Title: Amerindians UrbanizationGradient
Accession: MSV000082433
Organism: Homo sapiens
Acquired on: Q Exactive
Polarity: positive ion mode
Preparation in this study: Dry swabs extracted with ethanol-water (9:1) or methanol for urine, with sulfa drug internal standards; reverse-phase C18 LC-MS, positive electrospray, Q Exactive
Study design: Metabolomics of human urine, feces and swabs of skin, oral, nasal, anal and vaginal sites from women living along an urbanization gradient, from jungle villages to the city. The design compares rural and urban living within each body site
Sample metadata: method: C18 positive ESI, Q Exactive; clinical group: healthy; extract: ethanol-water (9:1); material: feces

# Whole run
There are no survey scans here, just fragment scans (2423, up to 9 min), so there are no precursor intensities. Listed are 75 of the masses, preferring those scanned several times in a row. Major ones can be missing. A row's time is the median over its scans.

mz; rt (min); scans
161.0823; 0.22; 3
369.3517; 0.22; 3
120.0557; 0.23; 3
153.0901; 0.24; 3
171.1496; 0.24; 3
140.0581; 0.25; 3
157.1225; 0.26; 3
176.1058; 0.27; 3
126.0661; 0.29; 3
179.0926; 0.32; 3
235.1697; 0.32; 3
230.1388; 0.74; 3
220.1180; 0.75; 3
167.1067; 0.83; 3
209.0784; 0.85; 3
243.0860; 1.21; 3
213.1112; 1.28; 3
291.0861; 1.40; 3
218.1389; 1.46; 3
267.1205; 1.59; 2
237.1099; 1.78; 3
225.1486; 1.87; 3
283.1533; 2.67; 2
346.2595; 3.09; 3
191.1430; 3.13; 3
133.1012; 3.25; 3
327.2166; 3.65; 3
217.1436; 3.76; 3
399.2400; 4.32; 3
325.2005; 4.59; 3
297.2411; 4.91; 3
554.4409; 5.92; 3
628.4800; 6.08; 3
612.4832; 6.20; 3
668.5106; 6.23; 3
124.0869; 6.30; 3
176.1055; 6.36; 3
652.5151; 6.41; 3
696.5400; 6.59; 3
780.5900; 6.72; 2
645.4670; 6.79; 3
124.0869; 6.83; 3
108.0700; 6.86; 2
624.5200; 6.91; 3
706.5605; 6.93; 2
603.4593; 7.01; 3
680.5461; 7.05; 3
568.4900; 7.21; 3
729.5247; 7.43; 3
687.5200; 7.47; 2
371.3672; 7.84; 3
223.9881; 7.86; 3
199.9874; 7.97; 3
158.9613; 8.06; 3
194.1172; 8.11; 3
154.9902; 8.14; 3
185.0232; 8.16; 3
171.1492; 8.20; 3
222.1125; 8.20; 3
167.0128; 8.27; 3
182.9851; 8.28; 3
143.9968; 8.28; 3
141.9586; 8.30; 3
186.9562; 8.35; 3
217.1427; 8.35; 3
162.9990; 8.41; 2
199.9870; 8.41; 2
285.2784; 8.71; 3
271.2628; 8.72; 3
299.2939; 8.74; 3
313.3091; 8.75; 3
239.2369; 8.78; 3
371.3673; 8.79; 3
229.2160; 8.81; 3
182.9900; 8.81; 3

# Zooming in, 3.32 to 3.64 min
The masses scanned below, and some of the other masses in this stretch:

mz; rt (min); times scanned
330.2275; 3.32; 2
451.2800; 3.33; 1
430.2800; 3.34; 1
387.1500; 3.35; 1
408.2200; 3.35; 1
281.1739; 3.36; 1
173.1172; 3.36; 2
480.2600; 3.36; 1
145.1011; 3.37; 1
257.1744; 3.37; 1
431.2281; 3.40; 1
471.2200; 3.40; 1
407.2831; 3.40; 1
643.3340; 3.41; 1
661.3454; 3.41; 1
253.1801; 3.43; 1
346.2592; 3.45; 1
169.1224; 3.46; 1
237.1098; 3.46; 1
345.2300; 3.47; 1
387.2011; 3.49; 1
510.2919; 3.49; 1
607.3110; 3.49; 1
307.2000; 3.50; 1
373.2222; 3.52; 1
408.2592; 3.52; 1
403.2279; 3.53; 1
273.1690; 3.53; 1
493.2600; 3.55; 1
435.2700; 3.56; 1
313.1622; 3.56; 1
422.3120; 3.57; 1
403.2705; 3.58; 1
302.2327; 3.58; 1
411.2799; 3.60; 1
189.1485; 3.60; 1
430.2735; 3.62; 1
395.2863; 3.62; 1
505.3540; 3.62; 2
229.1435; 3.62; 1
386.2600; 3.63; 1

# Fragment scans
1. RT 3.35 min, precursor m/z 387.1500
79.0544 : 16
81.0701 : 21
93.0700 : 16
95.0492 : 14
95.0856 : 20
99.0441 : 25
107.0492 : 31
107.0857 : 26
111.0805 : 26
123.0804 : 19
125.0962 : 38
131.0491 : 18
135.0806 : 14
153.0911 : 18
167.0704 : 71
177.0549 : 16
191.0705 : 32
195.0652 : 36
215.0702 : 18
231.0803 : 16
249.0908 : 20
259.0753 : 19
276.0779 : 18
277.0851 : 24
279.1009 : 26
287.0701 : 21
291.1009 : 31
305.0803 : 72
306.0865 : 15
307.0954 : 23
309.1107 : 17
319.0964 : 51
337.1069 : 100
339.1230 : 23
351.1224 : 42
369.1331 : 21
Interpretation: Fragments with one fitting formula: 107.0857 C8H11+, 95.0856 C7H11+, 93.0700 C7H9+, 81.0701 C6H9+, 79.0544 C6H7+.

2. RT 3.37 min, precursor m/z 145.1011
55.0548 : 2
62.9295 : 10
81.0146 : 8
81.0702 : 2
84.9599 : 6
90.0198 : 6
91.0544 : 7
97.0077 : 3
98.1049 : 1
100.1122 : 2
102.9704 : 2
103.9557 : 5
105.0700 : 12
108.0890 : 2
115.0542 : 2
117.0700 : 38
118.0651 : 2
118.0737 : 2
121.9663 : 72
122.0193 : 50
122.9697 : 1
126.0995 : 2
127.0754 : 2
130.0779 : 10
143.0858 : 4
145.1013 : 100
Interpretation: Composition C11H13+; not identified further. A better scan would help confirm this.

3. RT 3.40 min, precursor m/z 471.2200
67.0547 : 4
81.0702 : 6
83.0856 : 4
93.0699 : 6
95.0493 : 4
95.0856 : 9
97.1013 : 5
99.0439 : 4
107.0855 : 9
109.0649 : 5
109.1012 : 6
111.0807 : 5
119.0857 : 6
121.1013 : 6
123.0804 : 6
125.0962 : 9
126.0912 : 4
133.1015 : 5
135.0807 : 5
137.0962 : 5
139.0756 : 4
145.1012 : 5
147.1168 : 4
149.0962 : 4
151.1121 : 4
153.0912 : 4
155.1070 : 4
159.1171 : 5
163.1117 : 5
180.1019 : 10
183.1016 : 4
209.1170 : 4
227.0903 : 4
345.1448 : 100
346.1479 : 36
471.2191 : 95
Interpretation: Composition C21H36NaO10+; not identified further. This ion alone may not settle the call. Some main peaks are unassigned, so the spectrum may be mixed.

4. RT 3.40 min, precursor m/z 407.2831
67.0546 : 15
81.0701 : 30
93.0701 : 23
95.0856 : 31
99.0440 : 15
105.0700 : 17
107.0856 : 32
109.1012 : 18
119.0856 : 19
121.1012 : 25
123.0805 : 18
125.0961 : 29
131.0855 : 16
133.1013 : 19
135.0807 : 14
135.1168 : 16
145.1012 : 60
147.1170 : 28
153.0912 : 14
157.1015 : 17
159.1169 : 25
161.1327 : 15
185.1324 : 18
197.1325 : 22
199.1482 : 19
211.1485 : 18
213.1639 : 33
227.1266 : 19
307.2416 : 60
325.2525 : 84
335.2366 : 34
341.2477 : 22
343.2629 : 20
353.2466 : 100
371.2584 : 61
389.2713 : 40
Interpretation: Best ion formula, uncertain: C20H40NO7+. The selected precursor is its M+1 isotope peak.

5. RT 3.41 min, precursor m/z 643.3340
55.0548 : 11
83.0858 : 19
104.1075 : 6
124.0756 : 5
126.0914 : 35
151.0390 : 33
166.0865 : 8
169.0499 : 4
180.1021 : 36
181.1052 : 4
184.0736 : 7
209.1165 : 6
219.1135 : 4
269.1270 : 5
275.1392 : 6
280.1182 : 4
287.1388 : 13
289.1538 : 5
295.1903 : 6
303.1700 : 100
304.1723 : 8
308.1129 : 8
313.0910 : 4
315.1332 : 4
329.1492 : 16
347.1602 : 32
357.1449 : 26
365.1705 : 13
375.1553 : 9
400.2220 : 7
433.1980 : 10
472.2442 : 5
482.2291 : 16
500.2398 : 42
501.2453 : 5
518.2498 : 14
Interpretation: C33H47N4O9+; most likely C33H46N4O9 as [M+H]+. No structure assigned.
Peaks: 518.2498 C26H36N3O8+; 500.2398 C26H34N3O7+; 482.2291 C26H32N3O6+; 472.2442 C25H34N3O6+; 433.1980 C22H29N2O7+; 400.2220 C22H30N3O4+; 375.1553 C19H23N2O6+; 365.1705 C18H25N2O6+; 357.1449 C19H21N2O5+; 347.1602 C18H23N2O5+; 329.1492 C18H21N2O4+; 315.1332 C17H19N2O4+; 308.1129 C15H18NO6+; 303.1700 C17H23N2O3+; 289.1538 C16H21N2O3+; 287.1388 C16H19N2O3+; 275.1392 C15H19N2O3+; 209.1165 C12H17O3+; 180.1021 C10H14NO2+; 169.0499 C8H9O4+; 166.0865 C9H12NO2+; 151.0390 C8H7O3+; 126.0914 C7H12NO+; 124.0756 C7H10NO+; 104.1075 C5H14NO+; 83.0858 C6H11+; 55.0548 C4H7+

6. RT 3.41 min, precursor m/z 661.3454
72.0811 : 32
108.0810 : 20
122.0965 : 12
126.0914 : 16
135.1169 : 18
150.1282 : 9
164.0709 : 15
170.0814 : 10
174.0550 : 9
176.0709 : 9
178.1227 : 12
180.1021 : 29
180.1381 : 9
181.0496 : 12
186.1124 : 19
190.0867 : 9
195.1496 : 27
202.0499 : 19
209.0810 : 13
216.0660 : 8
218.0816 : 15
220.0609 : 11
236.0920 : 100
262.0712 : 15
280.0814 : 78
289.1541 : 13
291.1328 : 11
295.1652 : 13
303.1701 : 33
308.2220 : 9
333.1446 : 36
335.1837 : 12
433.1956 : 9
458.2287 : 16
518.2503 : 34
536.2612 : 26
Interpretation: Best ion formula, uncertain: C33H49N4O10+. A better scan would help confirm this.
Peaks: 536.2612 C26H38N3O9+; 518.2503 C26H36N3O8+; 458.2287 C24H32N3O6+; 333.1446 C17H21N2O5+; 308.2220 C18H30NO3+; 303.1701 C17H23N2O3+; 295.1652 C15H23N2O4+; 291.1328 C15H19N2O4+; 289.1541 C16H21N2O3+; 280.0814 C13H14NO6+; 262.0712 C13H12NO5+; 236.0920 C12H14NO4+; 220.0609 C11H10NO4+; 218.0816 C12H12NO3+; 216.0660 C12H10NO3+; 209.0810 C11H13O4+; 202.0499 C11H8NO3+; 195.1496 C11H19N2O+; 190.0867 C11H12NO2+; 186.1124 C9H16NO3+; 181.0496 C9H9O4+; 180.1381 C11H18NO+; 180.1021 C10H14NO2+; 178.1227 C11H16NO+; 176.0709 C10H10NO2+; 174.0550 C10H8NO2+; 170.0814 C8H12NO3+; 164.0709 C9H10NO2+; 150.1282 C10H16N+; 126.0914 C7H12NO+; 122.0965 C8H12N+; 108.0810 C7H10N+; 72.0811 C4H10N+

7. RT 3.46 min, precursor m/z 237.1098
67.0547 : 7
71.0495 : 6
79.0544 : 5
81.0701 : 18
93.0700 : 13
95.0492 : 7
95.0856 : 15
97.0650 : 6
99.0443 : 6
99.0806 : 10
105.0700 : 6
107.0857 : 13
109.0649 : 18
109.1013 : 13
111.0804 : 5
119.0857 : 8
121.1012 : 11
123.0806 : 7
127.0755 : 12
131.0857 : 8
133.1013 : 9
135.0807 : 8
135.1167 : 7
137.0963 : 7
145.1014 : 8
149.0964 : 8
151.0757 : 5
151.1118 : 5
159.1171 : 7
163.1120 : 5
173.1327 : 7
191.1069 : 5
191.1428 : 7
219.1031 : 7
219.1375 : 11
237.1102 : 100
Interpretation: C11H18NaO4+; most likely C11H18O4 as [M+Na]+. No structure assigned. This ion alone may not settle the call.
Peaks: 237.1102 C11H18NaO4+ (precursor); 163.1120 C11H15O+; 151.1118 C10H15O+ (CH3NaO3 lost); 151.0757 C9H11O2+; 149.0964 C10H13O+; 145.1014 C11H13+; 137.0963 C9H13O+; 135.0807 C9H11O+; 131.0857 C10H11+; 127.0755 C7H11O2+; 119.0857 C9H11+; 111.0804 C7H11O+; 109.1013 C8H13+; 109.0649 C7H9O+; 107.0857 C8H11+; 105.0700 C8H9+; 99.0806 C6H11O+; 99.0443 C5H7O2+; 97.0650 C6H9O+; 95.0856 C7H11+; 95.0492 C6H7O+; 93.0700 C7H9+; 81.0701 C6H9+; 79.0544 C6H7+; 71.0495 C4H7O+; 67.0547 C5H7+

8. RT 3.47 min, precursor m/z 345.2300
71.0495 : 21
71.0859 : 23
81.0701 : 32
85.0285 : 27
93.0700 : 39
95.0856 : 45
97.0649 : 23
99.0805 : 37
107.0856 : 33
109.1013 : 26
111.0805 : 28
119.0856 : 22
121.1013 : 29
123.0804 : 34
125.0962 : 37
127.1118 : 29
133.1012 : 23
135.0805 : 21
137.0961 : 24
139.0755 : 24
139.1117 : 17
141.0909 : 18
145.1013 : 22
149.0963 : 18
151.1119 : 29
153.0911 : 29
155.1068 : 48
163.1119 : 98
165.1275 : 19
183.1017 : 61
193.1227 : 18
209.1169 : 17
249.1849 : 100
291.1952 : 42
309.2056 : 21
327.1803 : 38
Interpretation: Composition C18H33O6+; not identified further.
Peaks: 309.2056 C18H29O4+ (2 H2O lost); 291.1952 C18H27O3+ (3 H2O lost); 249.1849 C16H25O2+; 183.1017 C10H15O3+; 165.1275 C11H17O+; 163.1119 C11H15O+; 155.1068 C9H15O2+; 153.0911 C9H13O2+; 151.1119 C10H15O+; 149.0963 C10H13O+; 145.1013 C11H13+; 141.0909 C8H13O2+; 139.1117 C9H15O+; 139.0755 C8H11O2+; 137.0961 C9H13O+; 135.0805 C9H11O+; 127.1118 C8H15O+; 119.0856 C9H11+; 111.0805 C7H11O+; 109.1013 C8H13+; 107.0856 C8H11+; 99.0805 C6H11O+; 97.0649 C6H9O+; 95.0856 C7H11+; 93.0700 C7H9+; 85.0285 C4H5O2+; 81.0701 C6H9+; 71.0859 C5H11+; 71.0495 C4H7O+

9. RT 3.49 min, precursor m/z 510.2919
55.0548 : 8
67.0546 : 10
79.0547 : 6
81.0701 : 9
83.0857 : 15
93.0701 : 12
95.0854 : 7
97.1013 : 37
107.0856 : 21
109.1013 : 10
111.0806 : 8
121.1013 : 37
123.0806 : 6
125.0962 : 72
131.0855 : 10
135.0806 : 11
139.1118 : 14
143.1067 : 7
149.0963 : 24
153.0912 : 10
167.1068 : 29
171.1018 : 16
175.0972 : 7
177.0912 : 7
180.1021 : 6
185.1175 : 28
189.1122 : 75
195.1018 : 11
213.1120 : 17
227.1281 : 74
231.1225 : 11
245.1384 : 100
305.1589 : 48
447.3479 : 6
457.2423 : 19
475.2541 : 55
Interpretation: C23H44NO11+; most likely C23H40O11 as [M+NH4]+. No structure assigned.
Peaks: 475.2541 C23H39O10+ (H2O + NH3 lost); 457.2423 C23H37O9+ (2 H2O + NH3 lost); 305.1589 C14H25O7+; 245.1384 C12H21O5+; 231.1225 C11H19O5+; 227.1281 C12H19O4+; 213.1120 C11H17O4+; 195.1018 C11H15O3+; 189.1122 C9H17O4+; 185.1175 C10H17O3+; 180.1021 C10H14NO2+; 177.0912 C11H13O2+; 175.0972 C8H15O4+; 171.1018 C9H15O3+; 167.1068 C10H15O2+; 153.0912 C9H13O2+; 149.0963 C10H13O+; 143.1067 C8H15O2+; 139.1118 C9H15O+; 135.0806 C9H11O+; 131.0855 C10H11+; 111.0806 C7H11O+; 109.1013 C8H13+; 107.0856 C8H11+; 97.1013 C7H13+; 95.0854 C7H11+; 93.0701 C7H9+; 83.0857 C6H11+; 81.0701 C6H9+; 79.0547 C6H7+; 67.0546 C5H7+; 55.0548 C4H7+

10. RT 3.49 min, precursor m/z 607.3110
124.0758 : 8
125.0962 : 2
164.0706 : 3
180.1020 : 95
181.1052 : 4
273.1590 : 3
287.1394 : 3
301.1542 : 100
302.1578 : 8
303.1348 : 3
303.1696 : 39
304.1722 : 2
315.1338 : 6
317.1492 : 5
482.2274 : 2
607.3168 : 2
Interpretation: Best ion formula, uncertain: C33H43N4O7+. Likely class: Tetrapyrroles and derivatives.
Peaks: 607.3168 C33H43N4O7+ (precursor); 317.1492 C17H21N2O4+; 315.1338 C17H19N2O4+; 303.1696 C17H23N2O3+; 301.1542 C17H21N2O3+; 180.1020 C10H14NO2+; 124.0758 C7H10NO+

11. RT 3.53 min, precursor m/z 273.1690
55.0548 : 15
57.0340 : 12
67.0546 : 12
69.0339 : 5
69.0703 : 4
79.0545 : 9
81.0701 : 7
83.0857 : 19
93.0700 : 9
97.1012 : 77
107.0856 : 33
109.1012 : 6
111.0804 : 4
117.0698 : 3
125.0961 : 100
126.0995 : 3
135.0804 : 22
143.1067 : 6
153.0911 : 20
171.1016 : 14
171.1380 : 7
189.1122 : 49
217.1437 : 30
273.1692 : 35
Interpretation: C14H25O5+; most likely C14H24O5 as [M+H]+. No structure assigned.
Peaks: 273.1692 C14H25O5+ (precursor); 217.1437 C11H21O4+ (C3H4O lost); 189.1122 C9H17O4+ (C5H8O lost); 171.1380 C10H19O2+; 171.1016 C9H15O3+; 153.0911 C9H13O2+; 143.1067 C8H15O2+; 135.0804 C9H11O+; 109.1012 C8H13+; 107.0856 C8H11+; 97.1012 C7H13+; 93.0700 C7H9+; 83.0857 C6H11+; 81.0701 C6H9+; 79.0545 C6H7+; 69.0339 C4H5O+; 67.0546 C5H7+; 57.0340 C3H5O+; 55.0548 C4H7+

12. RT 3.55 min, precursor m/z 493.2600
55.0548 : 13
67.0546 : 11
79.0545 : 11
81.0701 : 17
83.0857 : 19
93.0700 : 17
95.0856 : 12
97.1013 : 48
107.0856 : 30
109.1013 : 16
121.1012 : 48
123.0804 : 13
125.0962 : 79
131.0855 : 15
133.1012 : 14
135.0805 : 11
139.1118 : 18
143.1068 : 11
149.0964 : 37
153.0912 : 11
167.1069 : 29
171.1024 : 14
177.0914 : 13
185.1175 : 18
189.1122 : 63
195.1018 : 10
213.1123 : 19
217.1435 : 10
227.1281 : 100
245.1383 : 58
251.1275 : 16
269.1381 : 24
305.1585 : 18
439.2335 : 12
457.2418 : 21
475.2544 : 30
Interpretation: Tentative formulas, best first: C27H41O6S+ 0.20; C21H42NaO11+ 0.08. Fragments with one fitting formula: 171.1024 C9H15O3+, 149.0964 C10H13O+, 131.0855 C10H11+, 109.1013 C8H13+, 107.0856 C8H11+, 97.1013 C7H13+, 95.0856 C7H11+, 93.0700 C7H9+, 83.0857 C6H11+, 81.0701 C6H9+, 79.0545 C6H7+, 67.0546 C5H7+, 55.0548 C4H7+.

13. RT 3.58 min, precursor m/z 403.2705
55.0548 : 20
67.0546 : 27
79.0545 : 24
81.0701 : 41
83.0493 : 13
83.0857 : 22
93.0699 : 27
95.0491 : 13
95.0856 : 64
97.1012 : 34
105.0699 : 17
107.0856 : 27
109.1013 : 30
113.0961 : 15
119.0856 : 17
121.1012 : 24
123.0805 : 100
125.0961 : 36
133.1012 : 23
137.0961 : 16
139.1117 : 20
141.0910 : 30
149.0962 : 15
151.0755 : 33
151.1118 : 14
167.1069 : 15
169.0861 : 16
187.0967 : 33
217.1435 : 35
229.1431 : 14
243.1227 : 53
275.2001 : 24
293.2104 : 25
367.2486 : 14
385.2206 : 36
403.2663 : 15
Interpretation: Tentative formulas, best first: C21H39O7+ 0.31. Neutral losses: 2 H2O to 367.2486. Fragments with one fitting formula: 119.0856 C9H11+, 109.1013 C8H13+, 107.0856 C8H11+, 105.0699 C8H9+, 97.1012 C7H13+, 95.0856 C7H11+, 93.0699 C7H9+, 83.0857 C6H11+, 83.0493 C5H7O+, 81.0701 C6H9+, 79.0545 C6H7+, 67.0546 C5H7+, 55.0548 C4H7+.

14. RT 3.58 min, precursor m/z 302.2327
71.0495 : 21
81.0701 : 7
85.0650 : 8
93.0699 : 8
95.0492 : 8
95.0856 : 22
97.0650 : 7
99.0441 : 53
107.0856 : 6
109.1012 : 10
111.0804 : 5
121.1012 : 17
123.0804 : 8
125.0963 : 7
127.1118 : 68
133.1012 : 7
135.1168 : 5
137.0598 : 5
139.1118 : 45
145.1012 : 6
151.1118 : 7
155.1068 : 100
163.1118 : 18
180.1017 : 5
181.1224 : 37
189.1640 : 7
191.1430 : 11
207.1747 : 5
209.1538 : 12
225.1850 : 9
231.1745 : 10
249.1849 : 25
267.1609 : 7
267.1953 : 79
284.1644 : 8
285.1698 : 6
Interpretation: C16H32NO4+; most likely C16H28O4 as [M+NH4]+. No structure assigned.
Peaks: 267.1953 C16H27O3+ (H2O + NH3 lost); 249.1849 C16H25O2+ (2 H2O + NH3 lost); 231.1745 C16H23O+; 225.1850 C14H25O2+ (C2H7NO2 lost); 209.1538 C13H21O2+; 207.1747 C14H23O+; 191.1430 C13H19O+; 189.1640 C14H21+; 163.1118 C11H15O+; 155.1068 C9H15O2+; 151.1118 C10H15O+; 145.1012 C11H13+; 139.1118 C9H15O+; 137.0598 C8H9O2+; 127.1118 C8H15O+; 111.0804 C7H11O+; 109.1012 C8H13+; 107.0856 C8H11+; 99.0441 C5H7O2+; 97.0650 C6H9O+; 95.0856 C7H11+; 95.0492 C6H7O+; 93.0699 C7H9+; 85.0650 C5H9O+; 81.0701 C6H9+; 71.0495 C4H7O+

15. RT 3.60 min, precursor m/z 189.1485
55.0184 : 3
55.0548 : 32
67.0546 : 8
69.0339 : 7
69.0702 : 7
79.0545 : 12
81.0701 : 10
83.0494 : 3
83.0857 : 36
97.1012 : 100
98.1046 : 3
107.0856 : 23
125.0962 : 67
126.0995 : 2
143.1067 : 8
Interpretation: C10H21O3+; most likely C10H20O3 as [M+H]+. No structure assigned.
Peaks: 143.1067 C8H15O2+ (C2H6O lost); 107.0856 C8H11+; 97.1012 C7H13+ (C3H8O3 lost); 83.0857 C6H11+; 81.0701 C6H9+; 79.0545 C6H7+; 69.0702 C5H9+; 69.0339 C4H5O+; 67.0546 C5H7+; 55.0548 C4H7+

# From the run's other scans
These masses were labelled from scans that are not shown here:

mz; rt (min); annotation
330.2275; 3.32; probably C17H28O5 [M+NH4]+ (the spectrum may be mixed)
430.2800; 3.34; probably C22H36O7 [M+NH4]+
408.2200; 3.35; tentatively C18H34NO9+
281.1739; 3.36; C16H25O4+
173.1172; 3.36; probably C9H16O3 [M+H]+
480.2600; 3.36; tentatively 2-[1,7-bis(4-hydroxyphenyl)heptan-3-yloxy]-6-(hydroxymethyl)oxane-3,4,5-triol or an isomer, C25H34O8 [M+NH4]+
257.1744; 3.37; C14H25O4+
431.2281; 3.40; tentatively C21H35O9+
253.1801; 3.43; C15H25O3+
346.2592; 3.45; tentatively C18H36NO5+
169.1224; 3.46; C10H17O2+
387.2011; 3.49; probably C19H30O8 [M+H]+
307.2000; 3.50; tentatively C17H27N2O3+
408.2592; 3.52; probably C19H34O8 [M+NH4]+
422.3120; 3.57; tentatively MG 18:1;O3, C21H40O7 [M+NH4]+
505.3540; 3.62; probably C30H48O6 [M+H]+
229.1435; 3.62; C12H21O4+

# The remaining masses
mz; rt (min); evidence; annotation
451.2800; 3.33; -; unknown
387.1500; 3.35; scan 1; unknown
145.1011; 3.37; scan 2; probably C11H13+
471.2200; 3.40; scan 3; probably C21H36NaO10+ (the spectrum may be mixed)
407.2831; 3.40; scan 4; perhaps an isotope peak of C20H40NO7+
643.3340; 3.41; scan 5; probably C33H46N4O9 [M+H]+
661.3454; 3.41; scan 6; tentatively C33H49N4O10+
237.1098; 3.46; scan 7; probably C11H18O4 [M+Na]+
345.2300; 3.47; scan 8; C18H33O6+
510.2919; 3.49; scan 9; probably C23H40O11 [M+NH4]+
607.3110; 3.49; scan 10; tentatively C33H43N4O7+
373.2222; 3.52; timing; probably [M+H-H2O]+ of the molecule that gives 408.2592 (C19H34O8)
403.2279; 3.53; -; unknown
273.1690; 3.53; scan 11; probably C14H24O5 [M+H]+
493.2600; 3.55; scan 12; unknown
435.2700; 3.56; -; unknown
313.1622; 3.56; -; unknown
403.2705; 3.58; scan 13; unknown
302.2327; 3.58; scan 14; probably C16H28O4 [M+NH4]+
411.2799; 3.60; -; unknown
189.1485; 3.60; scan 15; probably C10H20O3 [M+H]+
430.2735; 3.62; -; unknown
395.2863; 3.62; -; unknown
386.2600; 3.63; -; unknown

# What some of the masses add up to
- At 3.52 min, 2 masses probably come from one molecule, C19H34O8: 408.2592 [M+NH4]+ and 373.2222 [M+H-H2O]+.